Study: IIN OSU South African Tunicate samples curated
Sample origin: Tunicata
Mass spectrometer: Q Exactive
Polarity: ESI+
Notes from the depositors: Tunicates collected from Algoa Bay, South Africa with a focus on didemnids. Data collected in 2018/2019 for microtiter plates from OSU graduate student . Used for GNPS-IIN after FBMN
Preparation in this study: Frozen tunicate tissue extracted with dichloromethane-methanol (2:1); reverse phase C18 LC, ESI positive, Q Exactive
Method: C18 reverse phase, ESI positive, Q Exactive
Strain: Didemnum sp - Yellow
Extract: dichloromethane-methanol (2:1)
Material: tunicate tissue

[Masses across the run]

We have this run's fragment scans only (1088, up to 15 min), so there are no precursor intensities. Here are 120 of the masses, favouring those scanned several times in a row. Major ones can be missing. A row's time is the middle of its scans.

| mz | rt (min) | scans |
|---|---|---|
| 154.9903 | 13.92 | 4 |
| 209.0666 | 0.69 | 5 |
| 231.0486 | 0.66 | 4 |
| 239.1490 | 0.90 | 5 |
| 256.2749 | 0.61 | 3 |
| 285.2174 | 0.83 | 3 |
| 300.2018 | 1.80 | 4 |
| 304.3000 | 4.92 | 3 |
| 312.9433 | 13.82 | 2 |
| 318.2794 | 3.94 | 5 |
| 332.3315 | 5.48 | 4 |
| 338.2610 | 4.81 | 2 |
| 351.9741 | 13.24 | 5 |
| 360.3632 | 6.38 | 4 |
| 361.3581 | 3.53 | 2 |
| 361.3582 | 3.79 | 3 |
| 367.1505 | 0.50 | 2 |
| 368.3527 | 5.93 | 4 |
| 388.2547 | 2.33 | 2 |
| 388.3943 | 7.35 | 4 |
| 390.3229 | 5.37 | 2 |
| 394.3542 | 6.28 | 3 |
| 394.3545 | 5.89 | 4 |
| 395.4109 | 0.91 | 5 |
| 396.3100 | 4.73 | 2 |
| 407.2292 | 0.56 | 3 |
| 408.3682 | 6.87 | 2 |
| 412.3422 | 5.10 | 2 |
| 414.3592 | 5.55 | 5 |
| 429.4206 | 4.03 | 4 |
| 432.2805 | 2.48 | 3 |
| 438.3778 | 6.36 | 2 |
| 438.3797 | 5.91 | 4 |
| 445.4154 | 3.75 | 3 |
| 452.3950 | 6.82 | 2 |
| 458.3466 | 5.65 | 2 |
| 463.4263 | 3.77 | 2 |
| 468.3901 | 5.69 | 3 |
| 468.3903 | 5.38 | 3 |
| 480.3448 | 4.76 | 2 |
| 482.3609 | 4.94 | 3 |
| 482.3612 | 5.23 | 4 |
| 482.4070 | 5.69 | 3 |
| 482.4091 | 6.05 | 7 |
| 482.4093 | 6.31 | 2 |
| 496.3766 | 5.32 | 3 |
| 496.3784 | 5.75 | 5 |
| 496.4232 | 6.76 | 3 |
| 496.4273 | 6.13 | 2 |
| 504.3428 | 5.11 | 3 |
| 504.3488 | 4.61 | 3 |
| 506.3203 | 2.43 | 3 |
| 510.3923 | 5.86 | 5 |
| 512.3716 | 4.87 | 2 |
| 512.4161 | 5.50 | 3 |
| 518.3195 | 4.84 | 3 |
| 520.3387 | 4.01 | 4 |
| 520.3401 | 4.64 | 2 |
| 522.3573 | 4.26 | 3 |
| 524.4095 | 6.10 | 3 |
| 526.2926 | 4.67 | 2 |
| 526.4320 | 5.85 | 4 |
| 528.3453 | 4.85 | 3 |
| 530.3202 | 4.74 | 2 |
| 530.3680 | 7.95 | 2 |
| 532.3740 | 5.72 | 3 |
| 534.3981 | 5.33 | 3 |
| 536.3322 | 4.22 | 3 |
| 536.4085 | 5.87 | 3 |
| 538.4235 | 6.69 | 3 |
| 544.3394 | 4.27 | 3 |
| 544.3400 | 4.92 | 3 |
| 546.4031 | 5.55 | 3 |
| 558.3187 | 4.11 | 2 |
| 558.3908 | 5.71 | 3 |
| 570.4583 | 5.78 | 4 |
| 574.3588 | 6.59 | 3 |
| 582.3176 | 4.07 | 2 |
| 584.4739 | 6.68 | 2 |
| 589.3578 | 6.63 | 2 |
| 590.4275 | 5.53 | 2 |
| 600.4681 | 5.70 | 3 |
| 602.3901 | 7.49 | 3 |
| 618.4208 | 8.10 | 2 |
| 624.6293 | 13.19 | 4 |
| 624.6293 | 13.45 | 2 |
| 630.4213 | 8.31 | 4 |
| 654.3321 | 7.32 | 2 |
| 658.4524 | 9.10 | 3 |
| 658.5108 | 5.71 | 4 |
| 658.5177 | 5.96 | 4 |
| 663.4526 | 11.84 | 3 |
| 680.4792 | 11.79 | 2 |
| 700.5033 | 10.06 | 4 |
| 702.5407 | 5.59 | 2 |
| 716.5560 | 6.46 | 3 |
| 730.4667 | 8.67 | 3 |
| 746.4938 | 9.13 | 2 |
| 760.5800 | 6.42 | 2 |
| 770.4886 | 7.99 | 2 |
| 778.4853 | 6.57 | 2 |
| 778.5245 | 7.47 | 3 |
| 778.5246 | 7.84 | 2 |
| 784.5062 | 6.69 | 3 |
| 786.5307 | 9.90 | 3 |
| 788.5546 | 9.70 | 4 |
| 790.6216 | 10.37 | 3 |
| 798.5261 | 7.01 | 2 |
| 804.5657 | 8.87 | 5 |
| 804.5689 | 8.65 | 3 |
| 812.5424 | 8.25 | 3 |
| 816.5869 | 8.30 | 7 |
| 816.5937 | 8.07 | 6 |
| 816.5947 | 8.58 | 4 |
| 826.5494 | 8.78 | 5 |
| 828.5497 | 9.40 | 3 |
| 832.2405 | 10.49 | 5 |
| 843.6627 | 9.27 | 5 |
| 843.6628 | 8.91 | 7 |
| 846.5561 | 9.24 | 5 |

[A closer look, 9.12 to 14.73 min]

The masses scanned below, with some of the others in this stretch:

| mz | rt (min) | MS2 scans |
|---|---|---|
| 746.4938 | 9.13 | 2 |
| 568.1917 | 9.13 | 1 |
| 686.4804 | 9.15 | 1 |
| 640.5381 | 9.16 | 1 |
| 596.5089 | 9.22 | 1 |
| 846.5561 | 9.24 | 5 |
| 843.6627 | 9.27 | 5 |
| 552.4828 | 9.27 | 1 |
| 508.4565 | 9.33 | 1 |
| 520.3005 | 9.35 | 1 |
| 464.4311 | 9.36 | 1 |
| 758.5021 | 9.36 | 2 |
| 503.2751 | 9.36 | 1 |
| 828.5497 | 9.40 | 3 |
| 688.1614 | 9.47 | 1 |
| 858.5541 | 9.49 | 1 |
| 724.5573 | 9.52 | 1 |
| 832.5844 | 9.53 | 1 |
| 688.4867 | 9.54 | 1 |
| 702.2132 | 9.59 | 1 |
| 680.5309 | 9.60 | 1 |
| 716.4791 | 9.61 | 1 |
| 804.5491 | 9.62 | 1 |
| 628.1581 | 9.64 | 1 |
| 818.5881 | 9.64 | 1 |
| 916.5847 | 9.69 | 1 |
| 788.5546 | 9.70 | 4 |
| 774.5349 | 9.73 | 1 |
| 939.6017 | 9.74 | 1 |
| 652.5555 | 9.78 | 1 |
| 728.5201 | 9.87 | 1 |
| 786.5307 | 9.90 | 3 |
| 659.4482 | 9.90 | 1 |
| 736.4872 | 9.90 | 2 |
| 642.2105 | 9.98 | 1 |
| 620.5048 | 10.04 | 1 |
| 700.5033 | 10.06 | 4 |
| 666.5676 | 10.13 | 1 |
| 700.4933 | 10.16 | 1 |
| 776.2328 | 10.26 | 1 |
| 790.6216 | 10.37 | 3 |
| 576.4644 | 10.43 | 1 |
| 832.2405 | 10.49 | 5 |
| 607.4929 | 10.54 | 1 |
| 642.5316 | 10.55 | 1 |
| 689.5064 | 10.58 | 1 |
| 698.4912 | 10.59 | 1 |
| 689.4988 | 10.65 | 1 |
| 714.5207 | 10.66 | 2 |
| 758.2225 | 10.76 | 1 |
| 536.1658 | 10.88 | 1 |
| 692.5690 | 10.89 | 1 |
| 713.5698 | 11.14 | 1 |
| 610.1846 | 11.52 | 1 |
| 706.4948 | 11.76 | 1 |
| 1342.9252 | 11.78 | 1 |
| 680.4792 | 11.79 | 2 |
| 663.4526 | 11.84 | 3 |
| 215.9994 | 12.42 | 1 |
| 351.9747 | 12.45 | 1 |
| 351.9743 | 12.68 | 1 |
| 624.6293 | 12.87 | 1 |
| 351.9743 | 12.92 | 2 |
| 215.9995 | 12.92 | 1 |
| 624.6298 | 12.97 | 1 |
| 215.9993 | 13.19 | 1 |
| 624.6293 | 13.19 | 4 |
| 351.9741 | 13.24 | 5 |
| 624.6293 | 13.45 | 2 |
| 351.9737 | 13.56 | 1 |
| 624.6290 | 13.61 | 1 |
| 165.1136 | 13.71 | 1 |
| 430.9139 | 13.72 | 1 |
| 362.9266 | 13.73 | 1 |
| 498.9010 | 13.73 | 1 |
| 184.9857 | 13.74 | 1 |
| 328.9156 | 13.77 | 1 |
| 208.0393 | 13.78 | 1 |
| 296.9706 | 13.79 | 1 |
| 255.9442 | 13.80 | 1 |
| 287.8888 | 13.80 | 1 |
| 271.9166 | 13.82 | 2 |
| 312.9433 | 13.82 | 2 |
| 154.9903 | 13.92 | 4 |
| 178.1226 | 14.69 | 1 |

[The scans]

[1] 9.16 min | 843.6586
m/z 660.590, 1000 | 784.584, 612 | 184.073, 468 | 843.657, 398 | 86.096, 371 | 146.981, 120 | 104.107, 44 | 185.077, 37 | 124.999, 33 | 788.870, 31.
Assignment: Mass differences fit C3H9N to 784.584. Fragments with one fitting formula: 86.096 C5H12N+.

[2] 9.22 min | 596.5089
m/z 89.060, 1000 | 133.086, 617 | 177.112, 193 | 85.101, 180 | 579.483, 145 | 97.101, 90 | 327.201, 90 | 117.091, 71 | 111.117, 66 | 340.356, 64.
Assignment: Tentatively CCCCCCCCCCCCCCCCCCOCCOCCOCCOCCOCCOCCOCCO or a related isomer (C32H66O8, [M+NH4]+). (p = 0.65).
Peak assignments:
85.101 C6H13+
97.101 C7H13+
111.117 C8H15+
117.091 C6H13O2+
327.201 C14H31O8+
579.483 C32H67O8+

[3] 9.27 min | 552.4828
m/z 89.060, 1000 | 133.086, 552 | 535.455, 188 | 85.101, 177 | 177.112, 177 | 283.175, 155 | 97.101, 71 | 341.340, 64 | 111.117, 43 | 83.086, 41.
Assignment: Tentatively CCCCCCCCCCCCCCCCCCOCCOCCOCCOCCOCCOCCO or a related isomer (C30H62O7, [M+NH4]+). (p = 0.65).
Peak assignments:
83.086 C6H11+
85.101 C6H13+
97.101 C7H13+
111.117 C8H15+
283.175 C12H27O7+
535.455 C30H63O7+

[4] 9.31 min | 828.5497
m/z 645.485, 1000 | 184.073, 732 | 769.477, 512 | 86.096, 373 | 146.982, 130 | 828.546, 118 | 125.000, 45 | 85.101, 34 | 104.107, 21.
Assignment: Best ion formula, uncertain: C46H80NNaO8P+. (p = 0.63).
Peak assignments:
86.096 C5H12N+
146.982 C2H5NaO4P+
769.477 C43H71NaO8P+
828.546 C46H80NNaO8P+ (precursor)

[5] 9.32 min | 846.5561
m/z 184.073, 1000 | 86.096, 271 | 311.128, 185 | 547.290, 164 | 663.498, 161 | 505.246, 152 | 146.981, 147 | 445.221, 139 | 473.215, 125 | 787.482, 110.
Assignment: Mass differences fit C3H9N to 787.482. Fragments with one fitting formula: 86.096 C5H12N+.

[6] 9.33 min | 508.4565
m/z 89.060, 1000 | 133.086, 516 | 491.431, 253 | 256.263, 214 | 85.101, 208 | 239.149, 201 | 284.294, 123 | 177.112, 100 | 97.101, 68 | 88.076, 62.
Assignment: The ion is C28H62NO6+. (p = 0.99).
Peak assignments:
85.101 C6H13+
97.101 C7H13+
239.149 C10H23O6+
256.263 C16H34NO+
491.431 C28H59O6+

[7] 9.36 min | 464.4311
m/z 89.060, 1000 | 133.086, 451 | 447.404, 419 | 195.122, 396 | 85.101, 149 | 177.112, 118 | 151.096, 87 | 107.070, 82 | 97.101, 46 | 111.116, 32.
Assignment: Tentatively 2-[2-[2-(2-octadecoxyethoxy)ethoxy]ethoxy]ethanol, CCCCCCCCCCCCCCCCCCOCCOCCOCCOCCO or a related isomer (C26H54O5, [M+NH4]+). (p = 0.57). Likely class: Organooxygen compounds.
Peak assignments:
85.101 C6H13+
97.101 C7H13+
107.070 C4H11O3+
151.096 C6H15O4+
195.122 C8H19O5+
447.404 C26H55O5+

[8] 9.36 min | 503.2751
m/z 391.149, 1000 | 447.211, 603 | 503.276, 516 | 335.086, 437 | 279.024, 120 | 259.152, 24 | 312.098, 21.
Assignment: Formula candidates: C23H45NaO8P+, score 0.56. Top candidate: [M+Na]+ of C23H45O8P. Assuming C23H45NaO8P+: fragments: 447.211 C19H37NaO8P+, 391.149 C15H29NaO8P+, 335.086 C11H21NaO8P+, 279.024 C7H13NaO8P+. Mass differences fit C4H8 to 447.211.

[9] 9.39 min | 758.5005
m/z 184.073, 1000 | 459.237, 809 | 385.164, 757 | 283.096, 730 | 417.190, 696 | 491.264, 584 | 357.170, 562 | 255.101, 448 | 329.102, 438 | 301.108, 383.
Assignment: Formula candidates: C40H73NO10P+, score 0.14.

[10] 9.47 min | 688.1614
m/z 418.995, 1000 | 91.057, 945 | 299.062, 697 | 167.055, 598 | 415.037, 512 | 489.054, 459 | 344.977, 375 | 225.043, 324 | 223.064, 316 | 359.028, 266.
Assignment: Reads as siloxane background ion. (p = 0.95)

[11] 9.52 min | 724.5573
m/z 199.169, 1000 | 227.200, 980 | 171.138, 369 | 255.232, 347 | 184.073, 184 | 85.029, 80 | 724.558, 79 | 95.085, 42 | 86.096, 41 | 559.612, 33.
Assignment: Tentatively CCCCCCCCCCCC(=O)OCCOCCOCCOCCOCCOCCOCCOCCOC(=O)CCCCCCCCC or a related isomer (C38H74O11, [M+NH4]+). (p = 0.55).
Peak assignments:
85.029 C4H5O2+
95.085 C7H11+
171.138 C10H19O2+
199.169 C12H23O2+
227.200 C14H27O2+
255.232 C16H31O2+
724.558 C38H78NO11+ (precursor)

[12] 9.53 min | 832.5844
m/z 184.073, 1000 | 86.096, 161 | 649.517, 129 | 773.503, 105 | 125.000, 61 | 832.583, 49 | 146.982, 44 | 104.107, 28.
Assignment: C48H83NO8P+; most likely C48H82NO8P as [M+H]+. No structure assigned. (p = 0.96).
Peak assignments:
86.096 C5H12N+
125.000 C2H6O4P+
832.583 C48H83NO8P+ (precursor)

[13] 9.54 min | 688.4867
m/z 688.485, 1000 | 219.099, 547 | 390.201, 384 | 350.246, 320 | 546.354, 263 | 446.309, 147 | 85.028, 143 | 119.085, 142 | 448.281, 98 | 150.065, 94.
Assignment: Fragments with one fitting formula: 119.085 C9H11+, 85.028 C4H5O2+.

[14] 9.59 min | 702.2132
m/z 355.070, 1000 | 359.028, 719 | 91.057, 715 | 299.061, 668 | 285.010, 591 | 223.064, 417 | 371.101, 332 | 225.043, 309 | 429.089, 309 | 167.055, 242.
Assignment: Reads as siloxane background ion. (p = 0.95)

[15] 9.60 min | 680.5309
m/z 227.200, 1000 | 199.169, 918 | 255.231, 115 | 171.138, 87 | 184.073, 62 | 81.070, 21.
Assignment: C36H74NO10+; most likely C36H70O10 as [M+NH4]+. No structure assigned. (p = 0.97).
Peak assignments:
171.138 C10H19O2+
199.169 C12H23O2+
227.200 C14H27O2+
255.231 C16H31O2+
Possible structures for C36H70O10 [M+NH4]+ (probability):
0.50 CCCCCCCCCCCC(=O)OCCOCCOCCOCCOCCOCCOCCOC(=O)CCCCCCCCC
0.06 CCCCCCCCCCCCCC(=O)OCCOCCOCCOCCOCCOCCOCCOC(=O)CCCCCCC (in silico)
0.44 other

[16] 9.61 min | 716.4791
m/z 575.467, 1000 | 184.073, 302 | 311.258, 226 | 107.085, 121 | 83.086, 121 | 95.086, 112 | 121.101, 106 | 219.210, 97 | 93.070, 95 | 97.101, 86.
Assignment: Fragments with one fitting formula: 121.101 C9H13+, 107.085 C8H11+, 97.101 C7H13+, 95.086 C7H11+, 93.070 C7H9+, 83.086 C6H11+.

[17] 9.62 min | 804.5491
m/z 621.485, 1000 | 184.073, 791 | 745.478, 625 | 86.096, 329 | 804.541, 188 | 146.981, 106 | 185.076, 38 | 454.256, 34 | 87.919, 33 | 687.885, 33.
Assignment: A weak lead: PC 36:4, C44H80NO8P, [M+Na]+. (p = 0.58).
Peak assignments:
86.096 C5H12N+
146.981 C2H5NaO4P+
745.478 C41H71NaO8P+

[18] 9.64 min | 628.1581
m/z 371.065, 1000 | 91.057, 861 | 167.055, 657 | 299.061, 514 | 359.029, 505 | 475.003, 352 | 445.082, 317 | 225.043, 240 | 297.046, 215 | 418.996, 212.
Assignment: Reads as siloxane background ion. (p = 0.95)

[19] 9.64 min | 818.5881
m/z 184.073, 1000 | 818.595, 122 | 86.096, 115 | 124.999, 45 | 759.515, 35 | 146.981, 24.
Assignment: A weak lead: PC 36:2;O2, C44H84NO10P, [M+H]+. (p = 0.66).
Peak assignments:
86.096 C5H12N+
124.999 C2H6O4P+
818.595 C44H85NO10P+ (precursor)

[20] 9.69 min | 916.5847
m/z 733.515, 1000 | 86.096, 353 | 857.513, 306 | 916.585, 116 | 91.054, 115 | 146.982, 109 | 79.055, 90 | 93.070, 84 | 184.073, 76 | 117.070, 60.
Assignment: Mass differences fit C3H9N to 857.513. Fragments with one fitting formula: 117.070 C9H9+, 93.070 C7H9+, 91.054 C7H7+, 86.096 C5H12N+, 79.055 C6H7+.

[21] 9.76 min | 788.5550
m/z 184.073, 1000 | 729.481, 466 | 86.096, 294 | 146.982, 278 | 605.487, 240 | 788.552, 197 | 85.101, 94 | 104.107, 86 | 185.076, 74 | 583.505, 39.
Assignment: Best ion formula, uncertain: C44H80NNaO7P+. (p = 0.89).
Peak assignments:
85.101 C6H13+
86.096 C5H12N+
104.107 C5H14NO+
146.982 C2H5NaO4P+
729.481 C41H71NaO7P+
788.552 C44H80NNaO7P+ (precursor)

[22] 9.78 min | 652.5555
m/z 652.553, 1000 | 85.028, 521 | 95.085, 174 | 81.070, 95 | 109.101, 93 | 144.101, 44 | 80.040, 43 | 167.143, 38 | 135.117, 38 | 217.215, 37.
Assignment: Fragments with one fitting formula: 167.143 C11H19O+, 135.117 C10H15+, 109.101 C8H13+, 95.085 C7H11+, 85.028 C4H5O2+, 81.070 C6H9+.

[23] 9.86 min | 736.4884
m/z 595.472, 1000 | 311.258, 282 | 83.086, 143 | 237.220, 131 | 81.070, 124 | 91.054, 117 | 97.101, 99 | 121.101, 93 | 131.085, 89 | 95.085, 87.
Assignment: [M+H]+ of PE 36:6, C41H70NO8P (rule-based lipid annotation). Sum composition; the individual chains are not resolved.
Peak assignments:
81.070 C6H9+
83.086 C6H11+
91.054 C7H7+
95.085 C7H11+
97.101 C7H13+
121.101 C9H13+
131.085 C10H11+
237.220 C16H29O+
311.258 C19H35O3+
595.472 C39H63O4+

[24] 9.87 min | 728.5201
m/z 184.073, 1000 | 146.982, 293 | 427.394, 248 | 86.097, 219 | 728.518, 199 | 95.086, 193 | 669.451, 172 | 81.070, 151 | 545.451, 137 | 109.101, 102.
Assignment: Best ion formula, uncertain: C38H76NNaO8P+. This scan alone may not settle the call. (p = 0.84).
Peak assignments:
81.070 C6H9+
86.097 C5H12N+
95.086 C7H11+
109.101 C8H13+
146.982 C2H5NaO4P+
728.518 C38H76NNaO8P+ (precursor)

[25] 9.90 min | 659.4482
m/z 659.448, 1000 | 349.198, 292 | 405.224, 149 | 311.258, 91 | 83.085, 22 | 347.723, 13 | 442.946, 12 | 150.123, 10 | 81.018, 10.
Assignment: Formula candidates: C34H63N2O10+, score 0.24; C37H64NaO8+, score 0.17. Fragments with one fitting formula: 83.085 C6H11+.

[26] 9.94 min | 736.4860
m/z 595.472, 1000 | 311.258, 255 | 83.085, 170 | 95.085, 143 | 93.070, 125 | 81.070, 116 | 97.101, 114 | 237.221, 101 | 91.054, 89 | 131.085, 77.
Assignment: Fragments with one fitting formula: 131.085 C10H11+, 97.101 C7H13+, 95.085 C7H11+, 93.070 C7H9+, 91.054 C7H7+, 83.085 C6H11+, 81.070 C6H9+.

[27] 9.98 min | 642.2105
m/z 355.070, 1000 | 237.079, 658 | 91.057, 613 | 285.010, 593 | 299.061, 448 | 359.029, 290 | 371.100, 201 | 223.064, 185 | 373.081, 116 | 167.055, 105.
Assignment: Reads as siloxane background ion. (p = 0.95)

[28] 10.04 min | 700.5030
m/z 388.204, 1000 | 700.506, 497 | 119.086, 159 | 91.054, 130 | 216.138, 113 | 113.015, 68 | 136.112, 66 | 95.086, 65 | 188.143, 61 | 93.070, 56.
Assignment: Fragments with one fitting formula: 136.112 C9H14N+, 119.086 C9H11+, 95.086 C7H11+, 93.070 C7H9+, 91.054 C7H7+.

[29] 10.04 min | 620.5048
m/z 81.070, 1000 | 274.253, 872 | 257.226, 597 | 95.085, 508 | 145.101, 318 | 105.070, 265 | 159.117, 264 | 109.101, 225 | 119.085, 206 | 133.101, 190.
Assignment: Best ion formula, uncertain: C41H66NO3+. (p = 0.82).
Peak assignments:
81.070 C6H9+
95.085 C7H11+
105.070 C8H9+
109.101 C8H13+
119.085 C9H11+
133.101 C10H13+
145.101 C11H13+
159.117 C12H15+
257.226 C19H29+
274.253 C19H32N+

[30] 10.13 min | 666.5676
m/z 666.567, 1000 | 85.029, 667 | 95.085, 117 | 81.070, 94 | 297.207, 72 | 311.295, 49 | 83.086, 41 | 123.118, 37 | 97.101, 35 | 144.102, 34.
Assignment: The ion is best explained as C40H76NO6+.
Peak assignments:
81.070 C6H9+
83.086 C6H11+
85.029 C4H5O2+
95.085 C7H11+
97.101 C7H13+
123.118 C9H15+
297.207 C17H29O4+
311.295 C20H39O2+
666.567 C40H76NO6+ (precursor)

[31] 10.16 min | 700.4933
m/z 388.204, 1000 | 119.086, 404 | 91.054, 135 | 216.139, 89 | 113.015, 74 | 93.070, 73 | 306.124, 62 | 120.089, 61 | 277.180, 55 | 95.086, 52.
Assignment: Fragments with one fitting formula: 119.086 C9H11+, 95.086 C7H11+, 93.070 C7H9+, 91.054 C7H7+.

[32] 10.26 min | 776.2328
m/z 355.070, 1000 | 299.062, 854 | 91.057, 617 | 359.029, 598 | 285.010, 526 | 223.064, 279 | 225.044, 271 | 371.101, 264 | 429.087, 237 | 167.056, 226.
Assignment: Reads as siloxane background ion. (p = 0.95)

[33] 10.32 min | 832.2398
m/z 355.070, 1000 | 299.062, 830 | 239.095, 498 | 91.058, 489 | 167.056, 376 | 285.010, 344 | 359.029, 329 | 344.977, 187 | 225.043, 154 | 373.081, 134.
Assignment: Reads as siloxane background ion. (p = 0.95)

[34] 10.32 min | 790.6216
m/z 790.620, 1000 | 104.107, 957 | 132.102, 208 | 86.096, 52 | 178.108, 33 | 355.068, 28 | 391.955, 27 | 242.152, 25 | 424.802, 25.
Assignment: The ion is C47H84NO8+. (p = 0.96).
Peak assignments:
86.096 C5H12N+
104.107 C5H14NO+
132.102 C6H14NO2+
790.620 C47H84NO8+ (precursor)

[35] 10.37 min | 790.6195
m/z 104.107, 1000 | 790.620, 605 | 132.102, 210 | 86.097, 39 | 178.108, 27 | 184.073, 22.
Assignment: The ion is C47H84NO8+. (p = 0.96).
Peak assignments:
104.107 C5H14NO+
132.102 C6H14NO2+
790.620 C47H84NO8+ (precursor)

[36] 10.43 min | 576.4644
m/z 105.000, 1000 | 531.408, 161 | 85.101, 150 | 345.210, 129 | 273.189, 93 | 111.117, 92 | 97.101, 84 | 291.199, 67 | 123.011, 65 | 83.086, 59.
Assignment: C32H66NO5S+; most likely C32H62O5S as [M+NH4]+. No structure assigned. (p = 0.95). Likely class: Carboxylic acids and derivatives.
Peak assignments:
83.086 C6H11+
85.101 C6H13+
97.101 C7H13+
105.000 C3H5O2S+
111.117 C8H15+
123.011 C3H7O3S+
273.189 C15H29O2S+
291.199 C15H31O3S+
531.408 C30H59O5S+

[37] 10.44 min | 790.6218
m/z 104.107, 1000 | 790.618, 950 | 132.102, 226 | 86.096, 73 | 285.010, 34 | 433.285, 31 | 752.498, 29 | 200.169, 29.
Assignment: The ion is C47H84NO8+. (p = 0.96).
Peak assignments:
86.096 C5H12N+
104.107 C5H14NO+
132.102 C6H14NO2+
790.618 C47H84NO8+ (precursor)

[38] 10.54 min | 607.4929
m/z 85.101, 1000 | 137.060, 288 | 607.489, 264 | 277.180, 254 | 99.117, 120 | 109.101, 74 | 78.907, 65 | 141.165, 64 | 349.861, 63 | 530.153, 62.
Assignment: Best ion formula, uncertain: C37H67O6+. (p = 0.53).
Peak assignments:
85.101 C6H13+
99.117 C7H15+
109.101 C8H13+
137.060 C8H9O2+
141.165 C10H21+
277.180 C17H25O3+
607.489 C37H67O6+ (precursor)

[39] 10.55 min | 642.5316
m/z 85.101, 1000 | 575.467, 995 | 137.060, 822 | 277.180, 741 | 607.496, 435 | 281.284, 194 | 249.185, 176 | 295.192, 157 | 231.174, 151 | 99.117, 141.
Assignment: C37H72NO7+; most likely C37H68O7 as [M+NH4]+. No structure assigned. (p = 0.91).
Peak assignments:
85.101 C6H13+
99.117 C7H15+
137.060 C8H9O2+
231.174 C16H23O+
249.185 C16H25O2+
277.180 C17H25O3+
281.284 C19H37O+
295.192 C17H27O4+
575.467 C36H63O5+
607.496 C37H67O6+

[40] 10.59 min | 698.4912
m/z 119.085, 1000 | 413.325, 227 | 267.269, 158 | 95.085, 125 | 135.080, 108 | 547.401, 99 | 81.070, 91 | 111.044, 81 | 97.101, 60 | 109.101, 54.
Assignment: Formula candidates: C42H69NO5P+, score 0.20. Fragments with one fitting formula: 135.080 C9H11O+, 119.085 C9H11+, 111.044 C6H7O2+, 109.101 C8H13+, 97.101 C7H13+, 95.085 C7H11+, 81.070 C6H9+.

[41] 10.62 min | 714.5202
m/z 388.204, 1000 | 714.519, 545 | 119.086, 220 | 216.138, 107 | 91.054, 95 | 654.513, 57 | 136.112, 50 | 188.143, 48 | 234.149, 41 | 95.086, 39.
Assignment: Formula candidates: C36H78NO8P2+, score 0.18. Fragments with one fitting formula: 119.086 C9H11+, 91.054 C7H7+.

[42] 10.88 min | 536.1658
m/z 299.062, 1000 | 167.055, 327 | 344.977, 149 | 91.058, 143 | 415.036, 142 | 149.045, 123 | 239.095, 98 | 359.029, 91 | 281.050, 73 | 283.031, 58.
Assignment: Reads as siloxane background ion. (p = 0.95)

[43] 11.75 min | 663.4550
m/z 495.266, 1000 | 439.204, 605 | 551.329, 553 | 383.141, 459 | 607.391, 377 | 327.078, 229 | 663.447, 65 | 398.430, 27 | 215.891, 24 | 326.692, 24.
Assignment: Level 2: Tris(2,4-di-tert-butylphenyl)phosphate | C42H63O4P | [M+H]+ | CC(C)(C)c1ccc(OP(=O)(Oc2ccc(C(C)(C)C)cc2C(C)(C)C)Oc2ccc(C(C)(C)C)cc2C(C)(C)C)c(C(C)(C)C)c1.
Peak assignments:
383.141 C22H24O4P+
439.204 C26H32O4P+
495.266 C30H40O4P+
551.329 C34H48O4P+
607.391 C38H56O4P+
663.447 C42H64O4P+ (precursor)

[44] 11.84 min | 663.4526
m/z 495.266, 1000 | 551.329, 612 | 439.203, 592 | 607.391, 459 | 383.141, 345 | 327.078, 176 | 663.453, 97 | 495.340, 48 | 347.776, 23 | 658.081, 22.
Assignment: [M+H]+, C42H63O4P, CC(C)(C)c1ccc(OP(=O)(Oc2ccc(C(C)(C)C)cc2C(C)(C)C)Oc2ccc(C(C)(C)C)cc2C(C)(C)C)c(C(C)(C)C)c1, Tris(2,4-di-tert-butylphenyl)phosphate [level 2] Stereochemistry is not determined.
Peak assignments:
383.141 C22H24O4P+
439.203 C26H32O4P+
495.266 C30H40O4P+
551.329 C34H48O4P+
607.391 C38H56O4P+
663.453 C42H64O4P+ (precursor)

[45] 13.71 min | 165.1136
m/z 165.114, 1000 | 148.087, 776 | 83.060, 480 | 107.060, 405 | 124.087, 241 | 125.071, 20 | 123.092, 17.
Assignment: The ion is C8H13N4+. (p = 1.00).
Peak assignments:
83.060 C4H7N2+
107.060 C6H7N2+
124.087 C6H10N3+
148.087 C8H10N3+
165.114 C8H13N4+ (precursor)

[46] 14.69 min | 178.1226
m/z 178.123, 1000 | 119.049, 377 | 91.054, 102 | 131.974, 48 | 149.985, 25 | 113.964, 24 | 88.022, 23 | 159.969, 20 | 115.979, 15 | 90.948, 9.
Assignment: The ion is C11H16NO+. (p = 1.00).
Peak assignments:
91.054 C7H7+
119.049 C8H7O+
178.123 C11H16NO+ (precursor)
Possible structures for C11H16NO [M]+ (probability):
0.12 [(E)-2-(4-hydroxyphenyl)ethenyl]-trimethylazanium, C[N+](C)(C)C=Cc1ccc(O)cc1
0.10 trimethyl(phenacyl)azanium, C[N+](C)(C)CC(=O)c1ccccc1
0.06 trimethyl-(4-methylbenzoyl)azanium, Cc1ccc(C(=O)[N+](C)(C)C)cc1
0.05 (2-formylphenyl)methyl-trimethylazanium, C[N+](C)(C)Cc1ccccc1C=O
0.67 other

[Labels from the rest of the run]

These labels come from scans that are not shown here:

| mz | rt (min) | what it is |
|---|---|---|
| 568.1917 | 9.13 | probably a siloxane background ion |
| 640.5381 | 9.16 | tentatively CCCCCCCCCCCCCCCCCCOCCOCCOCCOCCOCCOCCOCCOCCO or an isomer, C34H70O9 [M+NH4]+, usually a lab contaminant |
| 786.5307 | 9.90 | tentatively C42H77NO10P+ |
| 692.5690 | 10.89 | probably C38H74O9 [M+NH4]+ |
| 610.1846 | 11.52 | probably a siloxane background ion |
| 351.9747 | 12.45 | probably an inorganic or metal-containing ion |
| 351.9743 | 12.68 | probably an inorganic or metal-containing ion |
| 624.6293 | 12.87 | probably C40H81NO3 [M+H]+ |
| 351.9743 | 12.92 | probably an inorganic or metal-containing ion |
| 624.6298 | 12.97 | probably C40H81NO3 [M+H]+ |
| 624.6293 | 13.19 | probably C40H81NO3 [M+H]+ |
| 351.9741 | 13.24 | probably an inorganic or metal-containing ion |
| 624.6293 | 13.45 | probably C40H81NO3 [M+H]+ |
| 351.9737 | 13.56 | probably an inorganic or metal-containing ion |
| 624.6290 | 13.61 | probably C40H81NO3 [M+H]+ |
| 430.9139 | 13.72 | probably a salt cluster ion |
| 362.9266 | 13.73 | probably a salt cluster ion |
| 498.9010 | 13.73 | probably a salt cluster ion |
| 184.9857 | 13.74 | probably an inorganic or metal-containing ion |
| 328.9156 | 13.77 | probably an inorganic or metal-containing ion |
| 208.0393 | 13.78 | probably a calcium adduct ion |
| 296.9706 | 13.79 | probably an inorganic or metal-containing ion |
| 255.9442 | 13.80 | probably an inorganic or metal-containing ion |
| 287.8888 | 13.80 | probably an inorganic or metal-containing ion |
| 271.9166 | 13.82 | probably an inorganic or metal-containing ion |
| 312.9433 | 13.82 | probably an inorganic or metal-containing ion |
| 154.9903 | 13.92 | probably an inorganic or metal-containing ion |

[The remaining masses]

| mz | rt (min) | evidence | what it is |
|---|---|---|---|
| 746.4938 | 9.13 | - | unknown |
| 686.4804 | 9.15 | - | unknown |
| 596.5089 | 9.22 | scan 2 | tentatively CCCCCCCCCCCCCCCCCCOCCOCCOCCOCCOCCOCCOCCO or an isomer, C32H66O8 [M+NH4]+, usually a lab contaminant |
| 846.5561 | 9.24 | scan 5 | unknown |
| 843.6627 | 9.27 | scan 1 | unknown |
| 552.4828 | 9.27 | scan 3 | tentatively CCCCCCCCCCCCCCCCCCOCCOCCOCCOCCOCCOCCO or an isomer, C30H62O7 [M+NH4]+, usually a lab contaminant |
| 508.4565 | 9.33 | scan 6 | C28H62NO6+ |
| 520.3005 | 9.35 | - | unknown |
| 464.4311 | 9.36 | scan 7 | tentatively 2-[2-[2-(2-octadecoxyethoxy)ethoxy]ethoxy]ethanol or an isomer, C26H54O5 [M+NH4]+, usually a lab contaminant |
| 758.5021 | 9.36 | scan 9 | unknown |
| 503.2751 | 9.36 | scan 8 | unknown |
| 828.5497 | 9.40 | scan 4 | tentatively C46H80NNaO8P+ |
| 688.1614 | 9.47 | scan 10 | probably a siloxane background ion |
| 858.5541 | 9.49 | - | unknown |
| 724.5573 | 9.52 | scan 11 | tentatively CCCCCCCCCCCC(=O)OCCOCCOCCOCCOCCOCCOCCOCCOC(=O)CCCCCCCCC or an isomer, C38H74O11 [M+NH4]+, usually a lab contaminant |
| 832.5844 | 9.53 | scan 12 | probably C48H82NO8P [M+H]+ |
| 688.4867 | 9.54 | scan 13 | unknown |
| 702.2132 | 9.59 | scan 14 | probably a siloxane background ion |
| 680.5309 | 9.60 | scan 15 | probably C36H70O10 [M+NH4]+ |
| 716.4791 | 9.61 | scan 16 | unknown |
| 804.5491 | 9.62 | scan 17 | tentatively PC 36:4, C44H80NO8P [M+Na]+ |
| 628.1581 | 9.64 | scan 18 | probably a siloxane background ion |
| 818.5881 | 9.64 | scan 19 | tentatively PC 36:2;O2, C44H84NO10P [M+H]+ |
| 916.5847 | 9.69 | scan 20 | unknown |
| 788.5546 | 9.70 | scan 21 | tentatively C44H80NNaO7P+ |
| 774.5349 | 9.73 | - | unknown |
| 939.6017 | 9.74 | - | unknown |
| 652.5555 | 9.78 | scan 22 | unknown |
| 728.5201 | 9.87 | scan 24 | tentatively C38H76NNaO8P+ |
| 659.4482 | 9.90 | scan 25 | unknown |
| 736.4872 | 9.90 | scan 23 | PE 36:6, C41H70NO8P [M+H]+ |
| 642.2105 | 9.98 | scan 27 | probably a siloxane background ion |
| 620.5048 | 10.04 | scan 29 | tentatively C41H66NO3+ |
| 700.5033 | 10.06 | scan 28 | unknown |
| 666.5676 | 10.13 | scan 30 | C40H76NO6+ |
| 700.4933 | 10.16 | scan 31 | unknown |
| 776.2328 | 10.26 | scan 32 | probably a siloxane background ion |
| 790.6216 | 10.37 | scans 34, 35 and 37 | C47H84NO8+ |
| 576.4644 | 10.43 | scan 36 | probably C32H62O5S [M+NH4]+ |
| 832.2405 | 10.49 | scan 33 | probably a siloxane background ion |
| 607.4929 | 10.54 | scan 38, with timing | probably [M+H-H2O]+ of the molecule that gives 642.5316 (C37H68O7) |
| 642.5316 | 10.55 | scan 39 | probably C37H68O7 [M+NH4]+ |
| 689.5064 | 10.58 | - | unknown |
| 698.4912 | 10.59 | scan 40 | unknown |
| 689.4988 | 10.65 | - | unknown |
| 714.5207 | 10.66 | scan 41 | unknown |
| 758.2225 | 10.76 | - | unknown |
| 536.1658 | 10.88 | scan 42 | probably a siloxane background ion |
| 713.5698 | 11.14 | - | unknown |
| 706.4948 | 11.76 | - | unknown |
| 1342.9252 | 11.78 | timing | probably [2M+NH4]+ of the molecule that gives 663.4526 (putatively Tris(2,4-di-tert-butylphenyl)phosphate), usually a lab contaminant |
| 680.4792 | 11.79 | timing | probably [M+NH4]+ of the molecule that gives 663.4526 (putatively Tris(2,4-di-tert-butylphenyl)phosphate), usually a lab contaminant |
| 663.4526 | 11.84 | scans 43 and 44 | putatively Tris(2,4-di-tert-butylphenyl)phosphate, C42H63O4P [M+H]+, usually a lab contaminant |
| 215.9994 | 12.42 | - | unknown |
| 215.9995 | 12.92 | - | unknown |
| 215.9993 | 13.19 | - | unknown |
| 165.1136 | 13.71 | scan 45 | C8H13N4+ |
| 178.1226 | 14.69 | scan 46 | C11H16NO+ |

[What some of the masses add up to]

- At 10.55 min, 2 masses probably come from one molecule, C37H68O7: 642.5316 [M+NH4]+ and 607.4929 [M+H-H2O]+.
- At 11.84 min, 3 masses probably come from one molecule, putatively Tris(2,4-di-tert-butylphenyl)phosphate (C42H63O4P), usually a lab contaminant: 663.4526 [M+H]+, 680.4792 [M+NH4]+ and 1342.9252 [2M+NH4]+.